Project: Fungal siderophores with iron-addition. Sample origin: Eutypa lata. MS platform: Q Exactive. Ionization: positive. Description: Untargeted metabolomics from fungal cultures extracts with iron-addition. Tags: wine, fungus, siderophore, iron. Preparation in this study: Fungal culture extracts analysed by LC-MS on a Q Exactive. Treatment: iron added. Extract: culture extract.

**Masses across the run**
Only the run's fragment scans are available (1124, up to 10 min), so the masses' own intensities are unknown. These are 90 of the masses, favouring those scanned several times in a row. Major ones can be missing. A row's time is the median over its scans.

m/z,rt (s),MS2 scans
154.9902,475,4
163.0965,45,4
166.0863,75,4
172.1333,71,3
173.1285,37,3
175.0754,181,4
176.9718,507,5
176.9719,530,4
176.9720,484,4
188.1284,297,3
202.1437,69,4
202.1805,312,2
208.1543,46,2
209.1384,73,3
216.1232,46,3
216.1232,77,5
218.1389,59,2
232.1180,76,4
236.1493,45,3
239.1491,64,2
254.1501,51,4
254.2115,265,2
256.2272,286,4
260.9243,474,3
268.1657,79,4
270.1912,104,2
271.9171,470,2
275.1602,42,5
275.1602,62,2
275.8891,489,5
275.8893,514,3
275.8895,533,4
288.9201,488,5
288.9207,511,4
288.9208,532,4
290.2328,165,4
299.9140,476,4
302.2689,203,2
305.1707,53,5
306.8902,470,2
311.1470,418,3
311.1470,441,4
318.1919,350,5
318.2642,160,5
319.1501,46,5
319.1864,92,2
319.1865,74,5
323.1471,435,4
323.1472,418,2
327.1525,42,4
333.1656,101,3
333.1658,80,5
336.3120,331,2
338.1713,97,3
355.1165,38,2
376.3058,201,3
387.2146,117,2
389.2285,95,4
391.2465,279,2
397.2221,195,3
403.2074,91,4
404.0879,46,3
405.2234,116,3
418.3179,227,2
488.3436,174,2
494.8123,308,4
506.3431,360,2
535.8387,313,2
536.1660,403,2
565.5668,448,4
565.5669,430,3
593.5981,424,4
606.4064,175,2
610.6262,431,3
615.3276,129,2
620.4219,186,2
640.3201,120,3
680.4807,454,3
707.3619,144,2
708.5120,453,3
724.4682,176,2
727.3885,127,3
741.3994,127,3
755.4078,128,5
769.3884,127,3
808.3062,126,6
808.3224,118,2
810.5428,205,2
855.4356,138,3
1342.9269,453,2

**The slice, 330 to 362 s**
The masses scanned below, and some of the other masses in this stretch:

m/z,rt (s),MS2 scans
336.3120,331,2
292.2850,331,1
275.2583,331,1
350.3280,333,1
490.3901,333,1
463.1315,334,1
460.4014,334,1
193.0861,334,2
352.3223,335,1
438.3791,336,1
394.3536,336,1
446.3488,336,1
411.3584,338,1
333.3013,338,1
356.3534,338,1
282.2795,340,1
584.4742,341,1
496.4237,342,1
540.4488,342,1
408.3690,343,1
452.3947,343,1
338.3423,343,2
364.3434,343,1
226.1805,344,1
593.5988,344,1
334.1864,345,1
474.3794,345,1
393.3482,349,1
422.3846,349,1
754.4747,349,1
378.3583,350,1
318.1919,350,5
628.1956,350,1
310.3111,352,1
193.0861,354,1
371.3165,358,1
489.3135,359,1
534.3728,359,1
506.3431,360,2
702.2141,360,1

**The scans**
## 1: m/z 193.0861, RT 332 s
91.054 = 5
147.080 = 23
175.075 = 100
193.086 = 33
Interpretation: Ion formula C11H13O3+; adduct and structure open.
Peak assignments:
  91.054 C7H7+
  147.080 C10H11O+
  175.075 C11H11O2+
  193.086 precursor

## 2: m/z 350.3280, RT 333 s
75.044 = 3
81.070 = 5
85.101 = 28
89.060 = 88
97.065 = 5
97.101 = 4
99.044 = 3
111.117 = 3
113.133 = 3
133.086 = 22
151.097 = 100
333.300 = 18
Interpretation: Tentatively 2-[2-(2-tridecoxyethoxy)ethoxy]ethanol, CCCCCCCCCCCCCOCCOCCOCCO or a related isomer (C19H40O4, [M+NH4]+). Likely class: Organooxygen compounds.
Peak assignments:
  81.070 C6H9+
  85.101 C6H13+
  97.065 C6H9O+
  151.097 C6H15O4+
  333.300 C19H41O4+

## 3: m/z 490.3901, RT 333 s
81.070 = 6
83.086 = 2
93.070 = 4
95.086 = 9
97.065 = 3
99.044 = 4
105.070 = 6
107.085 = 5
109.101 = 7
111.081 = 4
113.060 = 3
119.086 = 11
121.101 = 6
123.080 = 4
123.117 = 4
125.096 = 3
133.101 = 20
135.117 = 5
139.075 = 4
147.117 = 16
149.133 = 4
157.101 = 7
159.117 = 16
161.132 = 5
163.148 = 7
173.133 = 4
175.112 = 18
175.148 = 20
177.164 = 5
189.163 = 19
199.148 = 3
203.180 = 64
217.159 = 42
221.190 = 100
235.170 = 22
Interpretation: Ion C30H52NO4+, likely [M+NH4]+ of C30H48O4; structure open.
Peak assignments:
  81.070 C6H9+
  95.086 C7H11+
  105.070 C8H9+
  107.085 C8H11+
  109.101 C8H13+
  119.086 C9H11+
  121.101 C9H13+
  123.117 C9H15+
  133.101 C10H13+
  135.117 C10H15+
  139.075 C8H11O2+
  147.117 C11H15+
  149.133 C11H17+
  157.101 C12H13+
  159.117 C12H15+
  161.132 C12H17+
  163.148 C12H19+
  173.133 C13H17+
  175.112 C12H15O+
  175.148 C13H19+
  177.164 C13H21+
  189.163 C14H21+
  203.180 C15H23+
  217.159 C15H21O+
  221.190 C15H25O+
  235.170 C15H23O2+

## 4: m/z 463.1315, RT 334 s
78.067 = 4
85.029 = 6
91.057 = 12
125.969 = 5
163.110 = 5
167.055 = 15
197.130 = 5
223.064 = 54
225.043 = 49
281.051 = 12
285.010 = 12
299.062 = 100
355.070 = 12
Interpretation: Fragments with one fitting formula: 85.029 C4H5O2+. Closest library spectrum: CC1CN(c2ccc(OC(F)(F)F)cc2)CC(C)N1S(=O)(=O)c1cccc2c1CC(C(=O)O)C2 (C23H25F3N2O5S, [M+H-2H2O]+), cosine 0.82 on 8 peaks; too weak to name it.

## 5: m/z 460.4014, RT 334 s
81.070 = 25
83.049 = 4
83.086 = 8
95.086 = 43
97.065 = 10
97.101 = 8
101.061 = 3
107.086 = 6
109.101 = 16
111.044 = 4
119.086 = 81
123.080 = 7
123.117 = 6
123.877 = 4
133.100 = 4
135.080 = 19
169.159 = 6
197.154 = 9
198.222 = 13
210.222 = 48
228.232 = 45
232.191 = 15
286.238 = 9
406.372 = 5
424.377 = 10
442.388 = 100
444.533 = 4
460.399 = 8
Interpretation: Tentatively the lipid Cer 26:0;O4 (C26H53NO5, [M+H]+).
Peak assignments:
  81.070 C6H9+
  83.086 C6H11+
  95.086 C7H11+
  97.065 C6H9O+
  97.101 C7H13+
  107.086 C8H11+
  109.101 C8H13+
  119.086 C9H11+
  123.080 C8H11O+
  123.117 C9H15+
  135.080 C9H11O+
  169.159 C11H21O+
  197.154 C12H21O2+
  198.222 C13H28N+
  210.222 C14H28N+
  228.232 C14H30NO+
  232.191 C12H26NO3+
  286.238 C16H32NO3+
  424.377 C26H50NO3+
  442.388 C26H52NO4+
  460.399 precursor

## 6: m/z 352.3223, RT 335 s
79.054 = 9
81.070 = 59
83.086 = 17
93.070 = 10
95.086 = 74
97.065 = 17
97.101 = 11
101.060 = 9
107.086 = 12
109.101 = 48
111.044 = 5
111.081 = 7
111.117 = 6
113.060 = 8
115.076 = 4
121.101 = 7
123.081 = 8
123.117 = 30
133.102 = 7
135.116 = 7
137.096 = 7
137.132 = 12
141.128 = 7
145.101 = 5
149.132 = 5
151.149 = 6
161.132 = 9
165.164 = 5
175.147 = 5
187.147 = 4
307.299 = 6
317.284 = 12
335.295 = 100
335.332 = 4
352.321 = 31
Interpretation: Tentatively the lipid FA 22:3 (C22H38O2, [M+NH4]+).
Peak assignments:
  79.054 C6H7+
  81.070 C6H9+
  83.086 C6H11+
  93.070 C7H9+
  95.086 C7H11+
  97.065 C6H9O+
  97.101 C7H13+
  101.060 C5H9O2+
  107.086 C8H11+
  109.101 C8H13+
  111.044 C6H7O2+
  111.081 C7H11O+
  111.117 C8H15+
  113.060 C6H9O2+
  115.076 C6H11O2+
  121.101 C9H13+
  123.081 C8H11O+
  123.117 C9H15+
  133.102 C10H13+
  135.116 C10H15+
  137.096 C9H13O+
  137.132 C10H17+
  141.128 C9H17O+
  145.101 C11H13+
  149.132 C11H17+
  151.149 C11H19+
  161.132 C12H17+
  165.164 C12H21+
  175.147 C13H19+
  187.147 C14H19+
  307.299 C21H39O+
  317.284 C22H37O+
  335.295 C22H39O2+
  352.321 precursor

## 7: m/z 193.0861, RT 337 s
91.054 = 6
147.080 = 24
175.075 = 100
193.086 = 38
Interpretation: Ion formula C11H13O3+; adduct and structure open.
Peak assignments:
  91.054 C7H7+
  147.080 C10H11O+
  175.075 C11H11O2+
  193.086 precursor

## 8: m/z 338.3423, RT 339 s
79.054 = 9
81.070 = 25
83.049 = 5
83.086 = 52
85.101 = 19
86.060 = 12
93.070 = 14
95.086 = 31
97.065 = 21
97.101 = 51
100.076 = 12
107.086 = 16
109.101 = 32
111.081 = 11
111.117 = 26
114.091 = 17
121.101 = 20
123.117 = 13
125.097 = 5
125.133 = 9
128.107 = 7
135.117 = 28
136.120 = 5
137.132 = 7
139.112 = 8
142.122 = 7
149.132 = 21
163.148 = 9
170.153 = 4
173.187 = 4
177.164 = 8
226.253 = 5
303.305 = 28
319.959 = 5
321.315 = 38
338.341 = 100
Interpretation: Ion formula C22H44NO+; adduct and structure open. Likely class: Fatty Acyls.
Peak assignments:
  79.054 C6H7+
  81.070 C6H9+
  83.049 C5H7O+
  83.086 C6H11+
  85.101 C6H13+
  86.060 C4H8NO+
  93.070 C7H9+
  95.086 C7H11+
  97.065 C6H9O+
  97.101 C7H13+
  100.076 C5H10NO+
  107.086 C8H11+
  109.101 C8H13+
  111.081 C7H11O+
  111.117 C8H15+
  114.091 C6H12NO+
  121.101 C9H13+
  123.117 C9H15+
  125.097 C8H13O+
  125.133 C9H17+
  128.107 C7H14NO+
  135.117 C10H15+
  137.132 C10H17+
  139.112 C9H15O+
  142.122 C8H16NO+
  149.132 C11H17+
  163.148 C12H19+
  170.153 C10H20NO+
  177.164 C13H21+
  226.253 C15H32N+
  303.305 C22H39+
  321.315 C22H41O+
  338.341 precursor

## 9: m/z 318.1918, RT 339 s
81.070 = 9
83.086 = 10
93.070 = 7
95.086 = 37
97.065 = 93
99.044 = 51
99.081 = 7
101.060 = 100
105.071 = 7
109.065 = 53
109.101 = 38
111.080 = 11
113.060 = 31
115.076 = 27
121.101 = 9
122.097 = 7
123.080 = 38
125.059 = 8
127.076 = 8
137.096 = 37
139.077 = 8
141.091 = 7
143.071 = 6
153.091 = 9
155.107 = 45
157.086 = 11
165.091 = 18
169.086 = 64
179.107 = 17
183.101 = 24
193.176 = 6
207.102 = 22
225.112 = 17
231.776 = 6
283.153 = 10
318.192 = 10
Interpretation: Ion C15H28NO6+, likely [M+NH4]+ of C15H24O6; structure open.
Peak assignments:
  81.070 C6H9+
  83.086 C6H11+
  93.070 C7H9+
  95.086 C7H11+
  97.065 C6H9O+
  99.044 C5H7O2+
  99.081 C6H11O+
  101.060 C5H9O2+
  109.065 C7H9O+
  109.101 C8H13+
  111.080 C7H11O+
  113.060 C6H9O2+
  115.076 C6H11O2+
  121.101 C9H13+
  123.080 C8H11O+
  125.059 C7H9O2+
  127.076 C7H11O2+
  137.096 C9H13O+
  141.091 C8H13O2+
  143.071 C7H11O3+
  153.091 C9H13O2+
  155.107 C9H15O2+
  157.086 C8H13O3+
  165.091 C10H13O2+
  169.086 C9H13O3+
  183.101 C10H15O3+
  207.102 C12H15O3+
  225.112 C12H17O4+
  283.153 C15H23O5+
  318.192 precursor

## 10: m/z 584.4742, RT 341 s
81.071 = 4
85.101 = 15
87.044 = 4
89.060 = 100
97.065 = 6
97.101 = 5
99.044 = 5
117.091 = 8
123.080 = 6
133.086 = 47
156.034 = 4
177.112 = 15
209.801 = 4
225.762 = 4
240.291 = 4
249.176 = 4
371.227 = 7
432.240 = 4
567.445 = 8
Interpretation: Tentatively CCCCCCCCCCCCCCOCCOCCOCCOCCOCCOCCOCCOCCO or a related isomer (C30H62O9, [M+NH4]+). Likely class: Organooxygen compounds.
Peak assignments:
  85.101 C6H13+
  87.044 C4H7O2+
  89.060 C4H9O2+
  97.065 C6H9O+
  97.101 C7H13+
  99.044 C5H7O2+
  117.091 C6H13O2+
  123.080 C8H11O+
  133.086 C6H13O3+
  177.112 C8H17O4+
  371.227 C16H35O9+
  567.445 C30H63O9+

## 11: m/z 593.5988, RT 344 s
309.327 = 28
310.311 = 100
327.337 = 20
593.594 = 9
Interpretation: Tentatively CCCCCCCCCCCCCCCCCC(=O)NCCNC(=O)CCCCCCCCCCCCCCCCC or a related isomer (C38H76N2O2, [M+H]+).
Structure candidates for C38H76N2O2 [M+H]+, most likely first:
  CCCCCCCCCCCCCCCCCC(=O)NCCNC(=O)CCCCCCCCCCCCCCCCC 44%
  something else 56%
Peak assignments:
  309.327 C20H41N2+
  310.311 C20H40NO+
  327.337 C20H43N2O+
  593.594 precursor

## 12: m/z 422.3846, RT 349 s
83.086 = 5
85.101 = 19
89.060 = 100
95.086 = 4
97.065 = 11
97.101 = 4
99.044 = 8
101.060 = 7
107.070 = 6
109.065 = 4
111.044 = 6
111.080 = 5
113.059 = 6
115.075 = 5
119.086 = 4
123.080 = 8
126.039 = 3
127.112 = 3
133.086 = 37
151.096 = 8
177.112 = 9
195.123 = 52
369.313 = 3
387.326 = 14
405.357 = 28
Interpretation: Tentatively 2-[2-[2-(2-pentadecoxyethoxy)ethoxy]ethoxy]ethanol, CCCCCCCCCCCCCCCOCCOCCOCCOCCO or a related isomer (C23H48O5, [M+NH4]+). Likely class: Organooxygen compounds.
Peak assignments:
  83.086 C6H11+
  85.101 C6H13+
  97.065 C6H9O+
  97.101 C7H13+
  99.044 C5H7O2+
  101.060 C5H9O2+
  107.070 C4H11O3+
  111.044 C6H7O2+
  111.080 C7H11O+
  113.059 C6H9O2+
  115.075 C6H11O2+
  123.080 C8H11O+
  151.096 C6H15O4+
  195.123 C8H19O5+
  405.357 C23H49O5+

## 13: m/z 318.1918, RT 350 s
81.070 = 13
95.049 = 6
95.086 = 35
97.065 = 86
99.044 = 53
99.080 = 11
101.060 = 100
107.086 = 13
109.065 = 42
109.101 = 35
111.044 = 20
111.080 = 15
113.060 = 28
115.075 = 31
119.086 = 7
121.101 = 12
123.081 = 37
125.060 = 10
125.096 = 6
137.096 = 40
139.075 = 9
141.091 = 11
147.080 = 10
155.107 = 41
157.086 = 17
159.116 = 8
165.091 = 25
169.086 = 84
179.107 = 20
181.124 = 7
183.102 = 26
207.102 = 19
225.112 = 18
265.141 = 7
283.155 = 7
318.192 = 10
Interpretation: Ion C15H28NO6+, likely [M+NH4]+ of C15H24O6; structure open.
Peak assignments:
  81.070 C6H9+
  95.049 C6H7O+
  95.086 C7H11+
  97.065 C6H9O+
  99.044 C5H7O2+
  99.080 C6H11O+
  101.060 C5H9O2+
  107.086 C8H11+
  109.065 C7H9O+
  109.101 C8H13+
  111.044 C6H7O2+
  111.080 C7H11O+
  113.060 C6H9O2+
  115.075 C6H11O2+
  119.086 C9H11+
  121.101 C9H13+
  123.081 C8H11O+
  125.060 C7H9O2+
  125.096 C8H13O+
  137.096 C9H13O+
  139.075 C8H11O2+
  141.091 C8H13O2+
  147.080 C10H11O+
  155.107 C9H15O2+
  157.086 C8H13O3+
  159.116 C12H15+
  165.091 C10H13O2+
  169.086 C9H13O3+
  183.102 C10H15O3+
  207.102 C12H15O3+
  225.112 C12H17O4+
  318.192 precursor

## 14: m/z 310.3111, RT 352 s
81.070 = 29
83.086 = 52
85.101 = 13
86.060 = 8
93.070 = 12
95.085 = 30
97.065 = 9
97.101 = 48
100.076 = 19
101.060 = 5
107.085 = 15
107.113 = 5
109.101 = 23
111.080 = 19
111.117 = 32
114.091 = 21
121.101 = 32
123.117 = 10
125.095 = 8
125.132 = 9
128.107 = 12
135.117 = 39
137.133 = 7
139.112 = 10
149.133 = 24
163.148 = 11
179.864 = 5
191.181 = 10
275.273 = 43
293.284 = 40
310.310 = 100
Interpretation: Ion C20H40NO+, likely [M+H]+ of C20H39NO; structure open.
Peak assignments:
  81.070 C6H9+
  83.086 C6H11+
  85.101 C6H13+
  86.060 C4H8NO+
  93.070 C7H9+
  95.085 C7H11+
  97.065 C6H9O+
  97.101 C7H13+
  100.076 C5H10NO+
  107.085 C8H11+
  109.101 C8H13+
  111.080 C7H11O+
  111.117 C8H15+
  114.091 C6H12NO+
  121.101 C9H13+
  123.117 C9H15+
  125.095 C8H13O+
  125.132 C9H17+
  128.107 C7H14NO+
  135.117 C10H15+
  137.133 C10H17+
  139.112 C9H15O+
  149.133 C11H17+
  163.148 C12H19+
  275.273 C20H35+
  293.284 C20H37O+
  310.310 precursor

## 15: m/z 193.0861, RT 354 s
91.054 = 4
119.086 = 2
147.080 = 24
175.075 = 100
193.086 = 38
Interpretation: Ion C11H13O3+, likely [M+H]+ of C11H12O3; structure open.
Structure candidates for C11H12O3 [M+H]+, most likely first:
  5-Methylmellein, Cc1ccc(O)c2c1CC(C)OC2=O 13%
  8-methoxy-3-methyl-3,4-dihydro-1H-2-benzopyran-1-one, COc1cccc2c1C(=O)OC(C)C2 13%
  8-hydroxy-3,7-dimethyl-3,4-dihydroisochromen-1-one, Cc1ccc2c(c1O)C(=O)OC(C)C2 5%
  8-hydroxy-3,6-dimethyl-3,4-dihydroisochromen-1-one, Cc1cc(O)c2c(c1)CC(C)OC2=O 5%
  something else 64%
Peak assignments:
  91.054 C7H7+
  147.080 C10H11O+
  175.075 C11H11O2+
  193.086 precursor

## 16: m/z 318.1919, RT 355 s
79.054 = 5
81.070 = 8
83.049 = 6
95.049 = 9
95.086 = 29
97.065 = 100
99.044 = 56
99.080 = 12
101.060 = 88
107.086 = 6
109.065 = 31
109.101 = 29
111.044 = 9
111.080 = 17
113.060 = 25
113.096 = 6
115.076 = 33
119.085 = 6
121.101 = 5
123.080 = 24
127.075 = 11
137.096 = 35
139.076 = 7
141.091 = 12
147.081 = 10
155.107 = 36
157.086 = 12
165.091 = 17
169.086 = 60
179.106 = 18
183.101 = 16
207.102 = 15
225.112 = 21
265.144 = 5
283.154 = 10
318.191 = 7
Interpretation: Ion C15H28NO6+, likely [M+NH4]+ of C15H24O6; structure open.
Peak assignments:
  79.054 C6H7+
  81.070 C6H9+
  83.049 C5H7O+
  95.049 C6H7O+
  95.086 C7H11+
  97.065 C6H9O+
  99.044 C5H7O2+
  99.080 C6H11O+
  101.060 C5H9O2+
  107.086 C8H11+
  109.065 C7H9O+
  109.101 C8H13+
  111.044 C6H7O2+
  111.080 C7H11O+
  113.060 C6H9O2+
  113.096 C7H13O+
  115.076 C6H11O2+
  119.085 C9H11+
  121.101 C9H13+
  123.080 C8H11O+
  127.075 C7H11O2+
  137.096 C9H13O+
  139.076 C8H11O2+
  141.091 C8H13O2+
  147.081 C10H11O+
  155.107 C9H15O2+
  157.086 C8H13O3+
  165.091 C10H13O2+
  169.086 C9H13O3+
  183.101 C10H15O3+
  207.102 C12H15O3+
  225.112 C12H17O4+
  265.144 C15H21O4+
  283.154 C15H23O5+
  318.191 precursor

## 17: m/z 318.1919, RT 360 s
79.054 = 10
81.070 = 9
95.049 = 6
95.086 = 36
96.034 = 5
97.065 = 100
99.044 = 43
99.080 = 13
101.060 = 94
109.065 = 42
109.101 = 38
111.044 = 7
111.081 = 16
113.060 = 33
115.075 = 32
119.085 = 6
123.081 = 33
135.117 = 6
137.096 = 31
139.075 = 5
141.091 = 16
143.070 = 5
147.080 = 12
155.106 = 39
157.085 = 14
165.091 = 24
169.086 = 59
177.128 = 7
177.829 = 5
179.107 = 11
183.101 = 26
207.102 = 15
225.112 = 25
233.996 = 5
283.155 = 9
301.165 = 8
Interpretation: Ion formula C15H28NO6+; adduct and structure open.
Peak assignments:
  79.054 C6H7+
  81.070 C6H9+
  95.049 C6H7O+
  95.086 C7H11+
  97.065 C6H9O+
  99.044 C5H7O2+
  99.080 C6H11O+
  101.060 C5H9O2+
  109.065 C7H9O+
  109.101 C8H13+
  111.044 C6H7O2+
  111.081 C7H11O+
  113.060 C6H9O2+
  115.075 C6H11O2+
  119.085 C9H11+
  123.081 C8H11O+
  135.117 C10H15+
  137.096 C9H13O+
  139.075 C8H11O2+
  141.091 C8H13O2+
  143.070 C7H11O3+
  147.080 C10H11O+
  155.106 C9H15O2+
  157.085 C8H13O3+
  165.091 C10H13O2+
  169.086 C9H13O3+
  177.128 C12H17O+
  183.101 C10H15O3+
  207.102 C12H15O3+
  225.112 C12H17O4+
  283.155 C15H23O5+
  301.165 C15H25O6+

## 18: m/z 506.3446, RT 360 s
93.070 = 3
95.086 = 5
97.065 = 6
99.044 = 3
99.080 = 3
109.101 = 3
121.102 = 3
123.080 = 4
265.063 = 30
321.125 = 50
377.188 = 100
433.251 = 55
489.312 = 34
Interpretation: Fragments with one fitting formula: 97.065 C6H9O+, 95.086 C7H11+.

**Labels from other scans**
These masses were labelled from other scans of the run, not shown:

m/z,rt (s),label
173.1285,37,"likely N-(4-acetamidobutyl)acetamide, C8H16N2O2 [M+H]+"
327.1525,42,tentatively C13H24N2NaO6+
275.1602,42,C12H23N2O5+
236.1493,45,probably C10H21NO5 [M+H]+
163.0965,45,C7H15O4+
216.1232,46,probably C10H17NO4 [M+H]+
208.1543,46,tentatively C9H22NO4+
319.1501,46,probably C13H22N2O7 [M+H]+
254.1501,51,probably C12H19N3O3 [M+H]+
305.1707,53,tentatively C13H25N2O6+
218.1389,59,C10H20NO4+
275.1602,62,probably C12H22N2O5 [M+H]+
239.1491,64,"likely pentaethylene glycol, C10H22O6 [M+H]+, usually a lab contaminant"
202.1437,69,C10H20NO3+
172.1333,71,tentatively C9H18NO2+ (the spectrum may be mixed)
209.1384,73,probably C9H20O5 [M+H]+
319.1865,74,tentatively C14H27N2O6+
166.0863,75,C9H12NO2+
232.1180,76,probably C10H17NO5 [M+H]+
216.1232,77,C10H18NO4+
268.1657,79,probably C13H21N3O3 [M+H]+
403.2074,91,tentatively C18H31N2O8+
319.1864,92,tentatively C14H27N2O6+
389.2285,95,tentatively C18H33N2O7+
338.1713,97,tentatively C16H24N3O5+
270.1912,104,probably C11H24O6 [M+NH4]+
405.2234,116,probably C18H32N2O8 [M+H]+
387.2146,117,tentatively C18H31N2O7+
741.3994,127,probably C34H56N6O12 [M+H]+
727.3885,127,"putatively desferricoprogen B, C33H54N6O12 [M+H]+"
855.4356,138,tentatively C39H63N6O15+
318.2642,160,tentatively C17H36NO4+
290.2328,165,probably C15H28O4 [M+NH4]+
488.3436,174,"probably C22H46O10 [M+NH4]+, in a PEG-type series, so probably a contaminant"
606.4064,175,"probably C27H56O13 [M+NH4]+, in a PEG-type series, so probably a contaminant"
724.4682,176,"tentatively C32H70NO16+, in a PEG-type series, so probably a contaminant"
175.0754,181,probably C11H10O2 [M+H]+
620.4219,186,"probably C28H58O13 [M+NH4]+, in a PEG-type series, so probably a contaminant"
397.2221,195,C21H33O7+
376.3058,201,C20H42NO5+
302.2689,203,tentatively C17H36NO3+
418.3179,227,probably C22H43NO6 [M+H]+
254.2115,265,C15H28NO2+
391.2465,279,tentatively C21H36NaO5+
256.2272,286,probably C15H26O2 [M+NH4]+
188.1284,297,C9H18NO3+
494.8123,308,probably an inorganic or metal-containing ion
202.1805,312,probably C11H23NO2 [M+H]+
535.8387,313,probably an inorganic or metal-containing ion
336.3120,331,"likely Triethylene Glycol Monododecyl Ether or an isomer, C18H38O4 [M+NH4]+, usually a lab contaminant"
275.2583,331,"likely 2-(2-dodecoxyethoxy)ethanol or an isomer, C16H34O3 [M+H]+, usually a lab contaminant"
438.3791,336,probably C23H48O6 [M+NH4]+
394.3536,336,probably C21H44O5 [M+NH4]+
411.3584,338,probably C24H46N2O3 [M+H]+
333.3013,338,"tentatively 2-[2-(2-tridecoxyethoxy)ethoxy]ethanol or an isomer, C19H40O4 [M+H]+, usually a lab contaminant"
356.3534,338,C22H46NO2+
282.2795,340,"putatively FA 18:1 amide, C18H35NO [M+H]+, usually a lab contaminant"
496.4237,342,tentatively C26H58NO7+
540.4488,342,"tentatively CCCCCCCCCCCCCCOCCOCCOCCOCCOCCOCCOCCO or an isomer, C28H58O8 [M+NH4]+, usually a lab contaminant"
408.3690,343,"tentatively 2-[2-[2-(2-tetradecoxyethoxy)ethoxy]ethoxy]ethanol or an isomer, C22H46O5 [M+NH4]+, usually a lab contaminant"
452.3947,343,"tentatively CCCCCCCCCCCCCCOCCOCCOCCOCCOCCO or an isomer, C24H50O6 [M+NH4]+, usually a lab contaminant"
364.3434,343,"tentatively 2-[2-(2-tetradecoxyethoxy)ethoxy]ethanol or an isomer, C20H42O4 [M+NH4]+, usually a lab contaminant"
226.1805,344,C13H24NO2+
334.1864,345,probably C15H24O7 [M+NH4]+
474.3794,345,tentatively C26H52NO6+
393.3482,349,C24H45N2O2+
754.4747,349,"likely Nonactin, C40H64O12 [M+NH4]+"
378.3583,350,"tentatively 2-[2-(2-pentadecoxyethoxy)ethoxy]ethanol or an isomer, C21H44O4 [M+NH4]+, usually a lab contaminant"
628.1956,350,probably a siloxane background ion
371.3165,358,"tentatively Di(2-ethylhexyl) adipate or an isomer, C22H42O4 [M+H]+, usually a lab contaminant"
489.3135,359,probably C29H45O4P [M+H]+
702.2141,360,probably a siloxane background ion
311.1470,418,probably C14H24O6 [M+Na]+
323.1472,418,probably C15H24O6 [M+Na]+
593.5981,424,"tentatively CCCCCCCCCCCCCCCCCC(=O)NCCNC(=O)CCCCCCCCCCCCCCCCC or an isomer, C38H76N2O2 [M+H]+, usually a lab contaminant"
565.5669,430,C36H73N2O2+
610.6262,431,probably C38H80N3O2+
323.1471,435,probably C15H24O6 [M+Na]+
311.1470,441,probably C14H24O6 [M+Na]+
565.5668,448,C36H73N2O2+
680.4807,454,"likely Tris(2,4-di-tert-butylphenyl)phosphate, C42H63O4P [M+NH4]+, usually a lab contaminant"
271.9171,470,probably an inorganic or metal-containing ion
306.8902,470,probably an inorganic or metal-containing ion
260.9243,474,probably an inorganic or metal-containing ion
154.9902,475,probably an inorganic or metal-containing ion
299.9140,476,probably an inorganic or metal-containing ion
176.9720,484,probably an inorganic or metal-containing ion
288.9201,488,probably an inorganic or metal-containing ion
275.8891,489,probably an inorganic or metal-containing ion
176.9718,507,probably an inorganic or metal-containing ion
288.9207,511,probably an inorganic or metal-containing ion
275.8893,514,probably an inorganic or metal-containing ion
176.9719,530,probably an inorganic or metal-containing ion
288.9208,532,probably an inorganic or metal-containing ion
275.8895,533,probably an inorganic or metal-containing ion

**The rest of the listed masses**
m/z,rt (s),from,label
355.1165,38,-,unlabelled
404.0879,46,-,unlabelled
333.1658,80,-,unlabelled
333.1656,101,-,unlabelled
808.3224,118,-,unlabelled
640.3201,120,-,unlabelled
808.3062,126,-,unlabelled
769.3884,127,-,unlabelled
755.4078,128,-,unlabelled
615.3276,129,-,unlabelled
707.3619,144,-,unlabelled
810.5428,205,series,"likely an ethoxylated polymer, one of a series with steps of C2H4O"
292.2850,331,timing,"probably [M+NH4]+ of the molecule that gives 275.2583 (likely 2-(2-dodecoxyethoxy)ethanol or an isomer), usually a lab contaminant"
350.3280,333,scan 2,"tentatively 2-[2-(2-tridecoxyethoxy)ethoxy]ethanol or an isomer, C19H40O4 [M+NH4]+, usually a lab contaminant"
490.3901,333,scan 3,probably C30H48O4 [M+NH4]+
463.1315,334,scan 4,unlabelled
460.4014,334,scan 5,"tentatively Cer 26:0;O4, C26H53NO5 [M+H]+"
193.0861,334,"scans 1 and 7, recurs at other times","C11H13O3+ (perhaps background, or a peak's tail)"
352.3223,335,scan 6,"tentatively FA 22:3, C22H38O2 [M+NH4]+"
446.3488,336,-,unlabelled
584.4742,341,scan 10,"tentatively CCCCCCCCCCCCCCOCCOCCOCCOCCOCCOCCOCCOCCO or an isomer, C30H62O9 [M+NH4]+, usually a lab contaminant"
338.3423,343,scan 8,C22H44NO+
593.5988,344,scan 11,"tentatively CCCCCCCCCCCCCCCCCC(=O)NCCNC(=O)CCCCCCCCCCCCCCCCC or an isomer, C38H76N2O2 [M+H]+, usually a lab contaminant"
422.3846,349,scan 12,"tentatively 2-[2-[2-(2-pentadecoxyethoxy)ethoxy]ethoxy]ethanol or an isomer, C23H48O5 [M+NH4]+, usually a lab contaminant"
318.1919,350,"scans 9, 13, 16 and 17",probably C15H24O6 [M+NH4]+
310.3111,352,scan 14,probably C20H39NO [M+H]+
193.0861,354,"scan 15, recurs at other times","probably C11H12O3 [M+H]+ (perhaps background, or a peak's tail)"
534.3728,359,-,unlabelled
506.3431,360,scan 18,unlabelled
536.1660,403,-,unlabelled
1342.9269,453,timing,"probably [2M+NH4]+ of the molecule that gives 680.4807 (likely Tris(2,4-di-tert-butylphenyl)phosphate), usually a lab contaminant"
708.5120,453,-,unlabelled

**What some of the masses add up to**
- At 331 s, 2 masses probably come from one molecule, likely 2-(2-dodecoxyethoxy)ethanol or an isomer (C16H34O3), usually a lab contaminant: 275.2583 [M+H]+ and 292.2850 [M+NH4]+.
- At 454 s, 2 masses probably come from one molecule, likely Tris(2,4-di-tert-butylphenyl)phosphate (C42H63O4P), usually a lab contaminant: 680.4807 [M+NH4]+ and 1342.9269 [2M+NH4]+.